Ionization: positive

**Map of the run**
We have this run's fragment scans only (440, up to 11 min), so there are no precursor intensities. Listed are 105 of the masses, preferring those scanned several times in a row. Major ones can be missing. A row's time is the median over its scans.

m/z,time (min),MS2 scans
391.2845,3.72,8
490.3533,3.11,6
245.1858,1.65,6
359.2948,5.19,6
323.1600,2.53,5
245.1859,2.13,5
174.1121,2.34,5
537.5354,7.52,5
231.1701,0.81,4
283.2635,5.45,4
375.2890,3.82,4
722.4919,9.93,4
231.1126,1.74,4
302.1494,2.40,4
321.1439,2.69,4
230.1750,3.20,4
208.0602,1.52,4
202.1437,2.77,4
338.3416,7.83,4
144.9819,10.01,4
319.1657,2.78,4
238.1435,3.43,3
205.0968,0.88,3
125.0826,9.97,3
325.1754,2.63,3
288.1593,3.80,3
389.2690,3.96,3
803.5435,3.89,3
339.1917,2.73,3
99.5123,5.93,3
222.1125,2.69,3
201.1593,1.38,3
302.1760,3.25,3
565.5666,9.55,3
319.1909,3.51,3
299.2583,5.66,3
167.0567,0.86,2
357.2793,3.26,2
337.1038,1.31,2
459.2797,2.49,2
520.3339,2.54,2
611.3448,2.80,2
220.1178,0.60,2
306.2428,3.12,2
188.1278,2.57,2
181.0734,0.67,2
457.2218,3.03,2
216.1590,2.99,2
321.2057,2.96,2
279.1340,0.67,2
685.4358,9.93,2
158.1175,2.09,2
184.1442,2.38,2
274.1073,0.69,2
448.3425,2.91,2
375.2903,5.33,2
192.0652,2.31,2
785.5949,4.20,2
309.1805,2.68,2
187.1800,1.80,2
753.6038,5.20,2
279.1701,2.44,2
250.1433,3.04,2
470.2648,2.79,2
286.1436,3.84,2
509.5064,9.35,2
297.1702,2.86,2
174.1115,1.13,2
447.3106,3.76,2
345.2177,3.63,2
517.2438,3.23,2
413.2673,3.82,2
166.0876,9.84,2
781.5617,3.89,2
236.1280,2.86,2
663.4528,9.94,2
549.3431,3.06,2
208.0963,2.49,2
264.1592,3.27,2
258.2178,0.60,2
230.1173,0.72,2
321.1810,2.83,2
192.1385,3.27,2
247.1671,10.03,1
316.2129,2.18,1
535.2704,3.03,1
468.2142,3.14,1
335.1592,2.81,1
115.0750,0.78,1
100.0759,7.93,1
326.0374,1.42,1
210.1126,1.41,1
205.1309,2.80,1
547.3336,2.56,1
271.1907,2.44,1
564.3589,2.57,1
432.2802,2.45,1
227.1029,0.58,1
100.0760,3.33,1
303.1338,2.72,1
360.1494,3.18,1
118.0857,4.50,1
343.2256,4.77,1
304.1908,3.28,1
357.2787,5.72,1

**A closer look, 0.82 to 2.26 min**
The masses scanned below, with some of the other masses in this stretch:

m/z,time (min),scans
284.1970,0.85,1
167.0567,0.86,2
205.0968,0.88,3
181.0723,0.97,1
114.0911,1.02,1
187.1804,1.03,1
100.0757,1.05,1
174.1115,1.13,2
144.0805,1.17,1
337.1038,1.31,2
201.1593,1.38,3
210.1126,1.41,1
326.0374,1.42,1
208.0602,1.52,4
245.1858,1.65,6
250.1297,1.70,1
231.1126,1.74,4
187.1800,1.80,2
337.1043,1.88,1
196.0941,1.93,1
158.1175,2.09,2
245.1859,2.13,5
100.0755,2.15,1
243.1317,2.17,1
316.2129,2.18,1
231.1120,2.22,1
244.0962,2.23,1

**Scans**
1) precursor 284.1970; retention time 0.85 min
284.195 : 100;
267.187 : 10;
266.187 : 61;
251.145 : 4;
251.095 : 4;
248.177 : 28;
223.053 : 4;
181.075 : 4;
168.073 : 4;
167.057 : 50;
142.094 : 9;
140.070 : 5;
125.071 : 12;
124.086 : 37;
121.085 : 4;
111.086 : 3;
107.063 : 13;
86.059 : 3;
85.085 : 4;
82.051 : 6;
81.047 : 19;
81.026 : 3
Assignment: C14H26N3O3+; most likely C14H25N3O3 as [M+H]+. No structure assigned. Confidence 0.80.
Chance of each structure for C14H25N3O3 [M+H]+: CCC(O)CCCCC(=O)NC(CO)Cc1cnc[nH]1 (in silico): 12%; O=C(CCCCCCCO)NC(CO)Cc1cnc[nH]1 (in silico): 4%; none of these: 84%
Peaks: m/z 86.059 C4H8NO+; m/z 124.086 C6H10N3+; m/z 125.071 C6H9N2O+; m/z 140.070 C7H10NO2+; m/z 167.057 C8H9NO3+•; m/z 266.187 C14H24N3O2+ loss of H2O; m/z 284.195 C14H26N3O3+ (precursor)

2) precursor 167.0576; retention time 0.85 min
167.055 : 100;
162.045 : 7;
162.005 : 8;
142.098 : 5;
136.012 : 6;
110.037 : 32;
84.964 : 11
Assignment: Ion formula probably C6H7N4O2+. A better scan would help confirm this.

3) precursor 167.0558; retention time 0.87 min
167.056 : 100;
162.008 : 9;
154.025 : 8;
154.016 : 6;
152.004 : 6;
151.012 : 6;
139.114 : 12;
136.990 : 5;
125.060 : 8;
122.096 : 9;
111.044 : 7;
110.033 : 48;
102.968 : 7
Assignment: Ion formula probably C6H7N4O2+. A better scan would help confirm this.

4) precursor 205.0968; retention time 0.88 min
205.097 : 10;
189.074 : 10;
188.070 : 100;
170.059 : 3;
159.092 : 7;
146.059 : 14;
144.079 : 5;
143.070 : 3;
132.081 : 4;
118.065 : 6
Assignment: [M+H]+ of Tryptophan (C11H12N2O2); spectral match. NC(Cc1c[nH]c2ccccc12)C(=O)O Could also be O=C(O)CNCc1c[nH]c2ccccc12. Compound class: Indoles and derivatives.
Peaks: m/z 118.065 C8H8N+ loss of C3H5NO2; m/z 132.081 C9H10N+ loss of C2H3NO2; m/z 146.059 C9H8NO+ loss of C2H5NO; m/z 159.092 C10H11N2+ loss of CH2O2; m/z 170.059 C11H8NO+ loss of H2O + NH3; m/z 188.070 C11H10NO2+ loss of NH3; m/z 205.097 C11H13N2O2+ (precursor)

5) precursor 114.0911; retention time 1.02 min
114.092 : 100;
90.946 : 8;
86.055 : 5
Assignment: Ion formula probably C6H12NO+. A better scan would help confirm this.

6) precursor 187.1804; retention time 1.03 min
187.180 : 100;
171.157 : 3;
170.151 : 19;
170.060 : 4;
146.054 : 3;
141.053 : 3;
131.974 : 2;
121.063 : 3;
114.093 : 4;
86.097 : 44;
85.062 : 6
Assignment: C10H23N2O+; most likely C10H22N2O as [M+H]+. No structure assigned. A better scan would help confirm this. Confidence 0.93.
Peaks: m/z 86.097 C5H12N+; m/z 187.180 C10H23N2O+ (precursor)

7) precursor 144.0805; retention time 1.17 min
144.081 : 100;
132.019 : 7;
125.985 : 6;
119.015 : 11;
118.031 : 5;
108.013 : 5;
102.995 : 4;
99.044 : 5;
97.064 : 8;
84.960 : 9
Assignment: Ion formula probably C10H10N+. A better scan would help confirm this.

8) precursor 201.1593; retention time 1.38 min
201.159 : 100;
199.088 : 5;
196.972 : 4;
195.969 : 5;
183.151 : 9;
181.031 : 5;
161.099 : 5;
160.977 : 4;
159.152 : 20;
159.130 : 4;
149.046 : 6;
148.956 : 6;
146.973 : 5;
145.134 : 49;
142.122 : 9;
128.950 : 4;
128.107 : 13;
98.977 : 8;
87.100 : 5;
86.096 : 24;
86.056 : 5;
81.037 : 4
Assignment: C10H21N2O2+; most likely C10H20N2O2 as [M+H]+. No structure assigned. Confidence 0.96. Class: Carboxylic acids and derivatives.
Chance of each structure for C10H20N2O2 [M+H]+: CCC(=O)NCCCCCNC(C)=O (in silico): 12%; none of these: 88%
Peaks: m/z 86.096 C5H12N+; m/z 128.107 C7H14NO+ loss of C3H7NO; m/z 142.122 C8H16NO+ loss of C2H5NO; m/z 145.134 C7H17N2O+ loss of C3H4O; m/z 201.159 C10H21N2O2+ (precursor)

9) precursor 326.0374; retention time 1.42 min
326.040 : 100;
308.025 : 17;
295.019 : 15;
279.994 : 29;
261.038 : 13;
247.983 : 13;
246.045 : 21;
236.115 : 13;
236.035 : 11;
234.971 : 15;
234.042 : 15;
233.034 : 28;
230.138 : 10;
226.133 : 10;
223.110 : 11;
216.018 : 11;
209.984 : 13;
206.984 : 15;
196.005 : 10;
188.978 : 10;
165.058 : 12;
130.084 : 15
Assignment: Neutral losses: H2O to 308.025, C2H6O to 279.994.

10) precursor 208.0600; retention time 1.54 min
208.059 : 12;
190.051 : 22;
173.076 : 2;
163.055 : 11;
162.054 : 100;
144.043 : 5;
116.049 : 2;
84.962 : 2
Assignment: C10H10NO4+; most likely C10H9NO4 as [M+H]+. No structure assigned. A better scan would help confirm this. Confidence 0.92.
Peaks: m/z 162.054 C9H8NO2+ loss of CH2O2; m/z 190.051 C10H8NO3+ loss of H2O; m/z 208.059 C10H10NO4+ (precursor)

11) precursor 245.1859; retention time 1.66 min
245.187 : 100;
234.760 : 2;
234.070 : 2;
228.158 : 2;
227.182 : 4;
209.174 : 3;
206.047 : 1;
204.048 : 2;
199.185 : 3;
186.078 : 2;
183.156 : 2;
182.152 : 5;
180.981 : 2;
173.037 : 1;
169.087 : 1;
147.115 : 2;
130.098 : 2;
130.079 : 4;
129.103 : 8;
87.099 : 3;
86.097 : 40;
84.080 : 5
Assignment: C12H25N2O3+; most likely C12H24N2O3 as [M+H]+. No structure assigned. Confidence 0.90. Class: Carboxylic acids and derivatives.
Chance of each structure for C12H24N2O3 [M+H]+: Leucylleucine, CC(C)CC(N)C(=O)NC(CC(C)C)C(=O)O: 10%; H-Leu-Ile-OH, CCC(C)C(NC(=O)C(N)CC(C)C)C(=O)O: 7%; none of these: 83%
Peaks: m/z 84.080 C5H10N+; m/z 86.097 C5H12N+; m/z 129.103 C6H13N2O+; m/z 182.152 C11H20NO+ loss of CH5NO2; m/z 228.158 C12H22NO3+ loss of NH3; m/z 245.187 C12H25N2O3+ (precursor)

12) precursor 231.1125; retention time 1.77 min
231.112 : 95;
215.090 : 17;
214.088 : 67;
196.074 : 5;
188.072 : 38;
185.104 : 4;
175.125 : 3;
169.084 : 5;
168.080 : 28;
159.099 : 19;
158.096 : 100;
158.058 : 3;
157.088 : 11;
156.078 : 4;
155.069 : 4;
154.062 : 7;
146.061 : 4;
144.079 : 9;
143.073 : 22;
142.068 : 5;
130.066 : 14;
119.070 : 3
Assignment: [M+H]+ of C13H14N2O2, probably Tetrahydroharman-3-carboxylic acid, CC1NC(C(=O)O)Cc2c1[nH]c1ccccc21. Confidence 0.73. Class: Harmala alkaloids.
Chance of each structure for C13H14N2O2 [M+H]+: Tetrahydroharman-3-carboxylic acid, CC1NC(C(=O)O)Cc2c1[nH]c1ccccc21: 73%; none of these: 27%
Peaks: m/z 130.066 C9H8N+ indolylmethyl (quinolinium); m/z 143.073 C10H9N+•; m/z 146.061 C9H8NO+ loss of C4H7NO; m/z 157.088 C11H11N+•; m/z 158.096 C11H12N+ loss of C2H3NO2; m/z 168.080 C12H10N+ loss of CH5NO2; m/z 188.072 C11H10NO2+ loss of C2H5N; m/z 196.074 C13H10NO+ loss of H2O + NH3; m/z 231.112 C13H15N2O2+ (precursor)

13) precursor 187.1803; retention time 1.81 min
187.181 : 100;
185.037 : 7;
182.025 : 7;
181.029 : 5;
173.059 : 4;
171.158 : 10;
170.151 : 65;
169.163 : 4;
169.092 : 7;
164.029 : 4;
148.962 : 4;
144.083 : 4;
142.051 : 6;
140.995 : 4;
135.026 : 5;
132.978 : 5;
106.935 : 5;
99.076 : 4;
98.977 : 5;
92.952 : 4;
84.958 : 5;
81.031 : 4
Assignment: C10H23N2O+; most likely C10H22N2O as [M+H]+. No structure assigned.

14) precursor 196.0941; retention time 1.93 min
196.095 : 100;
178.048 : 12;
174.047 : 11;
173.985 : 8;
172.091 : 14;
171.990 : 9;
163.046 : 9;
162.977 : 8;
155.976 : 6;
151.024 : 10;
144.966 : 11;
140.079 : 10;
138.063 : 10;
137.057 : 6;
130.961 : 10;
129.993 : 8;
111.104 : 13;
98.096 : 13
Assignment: Composition C8H15NNaO3+; not identified further. This ion alone may not settle the call.

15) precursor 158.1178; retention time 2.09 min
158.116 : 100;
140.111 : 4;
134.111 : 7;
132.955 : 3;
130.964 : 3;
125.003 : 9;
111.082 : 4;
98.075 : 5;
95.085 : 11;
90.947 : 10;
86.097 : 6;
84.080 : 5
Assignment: C8H16NO2+; most likely C8H15NO2 as [M+H]+. No structure assigned.

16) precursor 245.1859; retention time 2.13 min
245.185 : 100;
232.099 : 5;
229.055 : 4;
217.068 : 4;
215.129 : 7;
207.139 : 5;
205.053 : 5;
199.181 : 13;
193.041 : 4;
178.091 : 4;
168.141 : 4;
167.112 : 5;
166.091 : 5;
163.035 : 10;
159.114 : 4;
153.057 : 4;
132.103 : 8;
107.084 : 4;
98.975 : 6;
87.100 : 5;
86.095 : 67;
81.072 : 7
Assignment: C12H25N2O3+; most likely C12H24N2O3 as [M+H]+. No structure assigned. Confidence 0.90. Class: Carboxylic acids and derivatives.
Chance of each structure for C12H24N2O3 [M+H]+: Leucylleucine, CC(C)CC(N)C(=O)NC(CC(C)C)C(=O)O: 17%; H-Leu-Ile-OH, CCC(C)C(NC(=O)C(N)CC(C)C)C(=O)O: 16%; Isoleucylisoleucine, CCC(C)C(N)C(=O)NC(C(=O)O)C(C)CC: 5%; H-Ile-Leu-OH, CCC(C)C(N)C(=O)NC(CC(C)C)C(=O)O: 5%; none of these: 57%
Peaks: m/z 86.095 C5H12N+; m/z 199.181 C11H23N2O+ loss of CH2O2; m/z 245.185 C12H25N2O3+ (precursor)

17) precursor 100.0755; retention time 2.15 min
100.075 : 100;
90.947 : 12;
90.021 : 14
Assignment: Ion formula probably C5H10NO+. This ion alone may not settle the call.

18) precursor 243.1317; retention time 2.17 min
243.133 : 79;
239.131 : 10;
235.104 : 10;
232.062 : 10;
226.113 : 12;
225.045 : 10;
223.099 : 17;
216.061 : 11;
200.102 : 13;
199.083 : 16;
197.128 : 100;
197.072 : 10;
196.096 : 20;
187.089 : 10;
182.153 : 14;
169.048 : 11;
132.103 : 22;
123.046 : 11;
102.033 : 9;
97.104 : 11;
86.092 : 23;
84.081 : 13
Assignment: Fragments with one fitting formula: 132.103 C6H14NO2+, 84.081 C5H10N+.

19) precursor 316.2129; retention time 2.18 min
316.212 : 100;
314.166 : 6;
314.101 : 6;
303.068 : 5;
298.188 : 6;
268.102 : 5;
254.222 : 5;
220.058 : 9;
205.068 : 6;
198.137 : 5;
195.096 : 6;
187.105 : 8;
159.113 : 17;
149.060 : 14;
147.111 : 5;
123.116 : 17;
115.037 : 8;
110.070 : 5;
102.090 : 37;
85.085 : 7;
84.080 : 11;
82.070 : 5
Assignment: Composition C16H30NO5+; not identified further. A better scan would help confirm this.

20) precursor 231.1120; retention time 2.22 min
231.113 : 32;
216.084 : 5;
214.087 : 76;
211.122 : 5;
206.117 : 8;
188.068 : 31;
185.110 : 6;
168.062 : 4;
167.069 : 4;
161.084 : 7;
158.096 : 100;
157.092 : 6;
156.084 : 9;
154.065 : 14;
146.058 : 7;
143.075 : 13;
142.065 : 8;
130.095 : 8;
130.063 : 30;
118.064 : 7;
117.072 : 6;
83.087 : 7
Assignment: [M+H]+ of C13H14N2O2, probably Tetrahydroharman-3-carboxylic acid, CC1NC(C(=O)O)Cc2c1[nH]c1ccccc21. Confidence 0.80. Class: Harmala alkaloids. A better scan would help confirm this.
Chance of each structure for C13H14N2O2 [M+H]+: Tetrahydroharman-3-carboxylic acid, CC1NC(C(=O)O)Cc2c1[nH]c1ccccc21: 80%; none of these: 20%
Peaks: m/z 118.064 C8H8N+; m/z 142.065 C10H8N+ loss of C3H7NO2; m/z 154.065 C11H8N+ loss of C2H7NO2; m/z 158.096 C11H12N+ loss of C2H3NO2; m/z 214.087 C13H12NO2+ loss of NH3; m/z 231.113 C13H15N2O2+ (precursor)

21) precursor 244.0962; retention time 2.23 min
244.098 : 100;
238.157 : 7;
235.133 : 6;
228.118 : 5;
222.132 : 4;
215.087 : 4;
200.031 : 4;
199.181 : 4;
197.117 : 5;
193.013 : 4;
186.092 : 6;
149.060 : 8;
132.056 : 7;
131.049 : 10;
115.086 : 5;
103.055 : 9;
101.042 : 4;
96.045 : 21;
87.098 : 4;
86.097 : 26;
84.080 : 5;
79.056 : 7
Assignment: C14H14NO3+; most likely C14H13NO3 as [M+H]+. No structure assigned.

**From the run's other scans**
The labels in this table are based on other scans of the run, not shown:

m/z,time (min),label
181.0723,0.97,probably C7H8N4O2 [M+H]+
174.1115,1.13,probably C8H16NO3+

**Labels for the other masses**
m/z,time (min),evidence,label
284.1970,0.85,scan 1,probably C14H25N3O3 [M+H]+
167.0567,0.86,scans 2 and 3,tentatively C6H7N4O2+
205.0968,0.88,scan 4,"putatively Tryptophan or an isomer, C11H12N2O2 [M+H]+"
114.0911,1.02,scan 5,tentatively C6H12NO+
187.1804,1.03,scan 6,probably C10H22N2O [M+H]+
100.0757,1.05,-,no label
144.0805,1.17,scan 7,tentatively C10H10N+
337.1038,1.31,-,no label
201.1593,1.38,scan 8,probably C10H20N2O2 [M+H]+
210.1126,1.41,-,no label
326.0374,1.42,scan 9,no label
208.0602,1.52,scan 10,probably C10H9NO4 [M+H]+
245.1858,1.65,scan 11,probably C12H24N2O3 [M+H]+
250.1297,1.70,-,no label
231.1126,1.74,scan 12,"likely Tetrahydroharman-3-carboxylic acid, C13H14N2O2 [M+H]+"
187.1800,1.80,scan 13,probably C10H22N2O [M+H]+
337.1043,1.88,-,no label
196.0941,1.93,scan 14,probably C8H15NNaO3+
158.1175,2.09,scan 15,probably C8H15NO2 [M+H]+
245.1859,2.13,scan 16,probably C12H24N2O3 [M+H]+
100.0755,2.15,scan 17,tentatively C5H10NO+
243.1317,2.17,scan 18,no label
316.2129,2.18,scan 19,probably C16H30NO5+
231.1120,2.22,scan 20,"likely Tetrahydroharman-3-carboxylic acid, C13H14N2O2 [M+H]+"
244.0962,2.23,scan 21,probably C14H13NO3 [M+H]+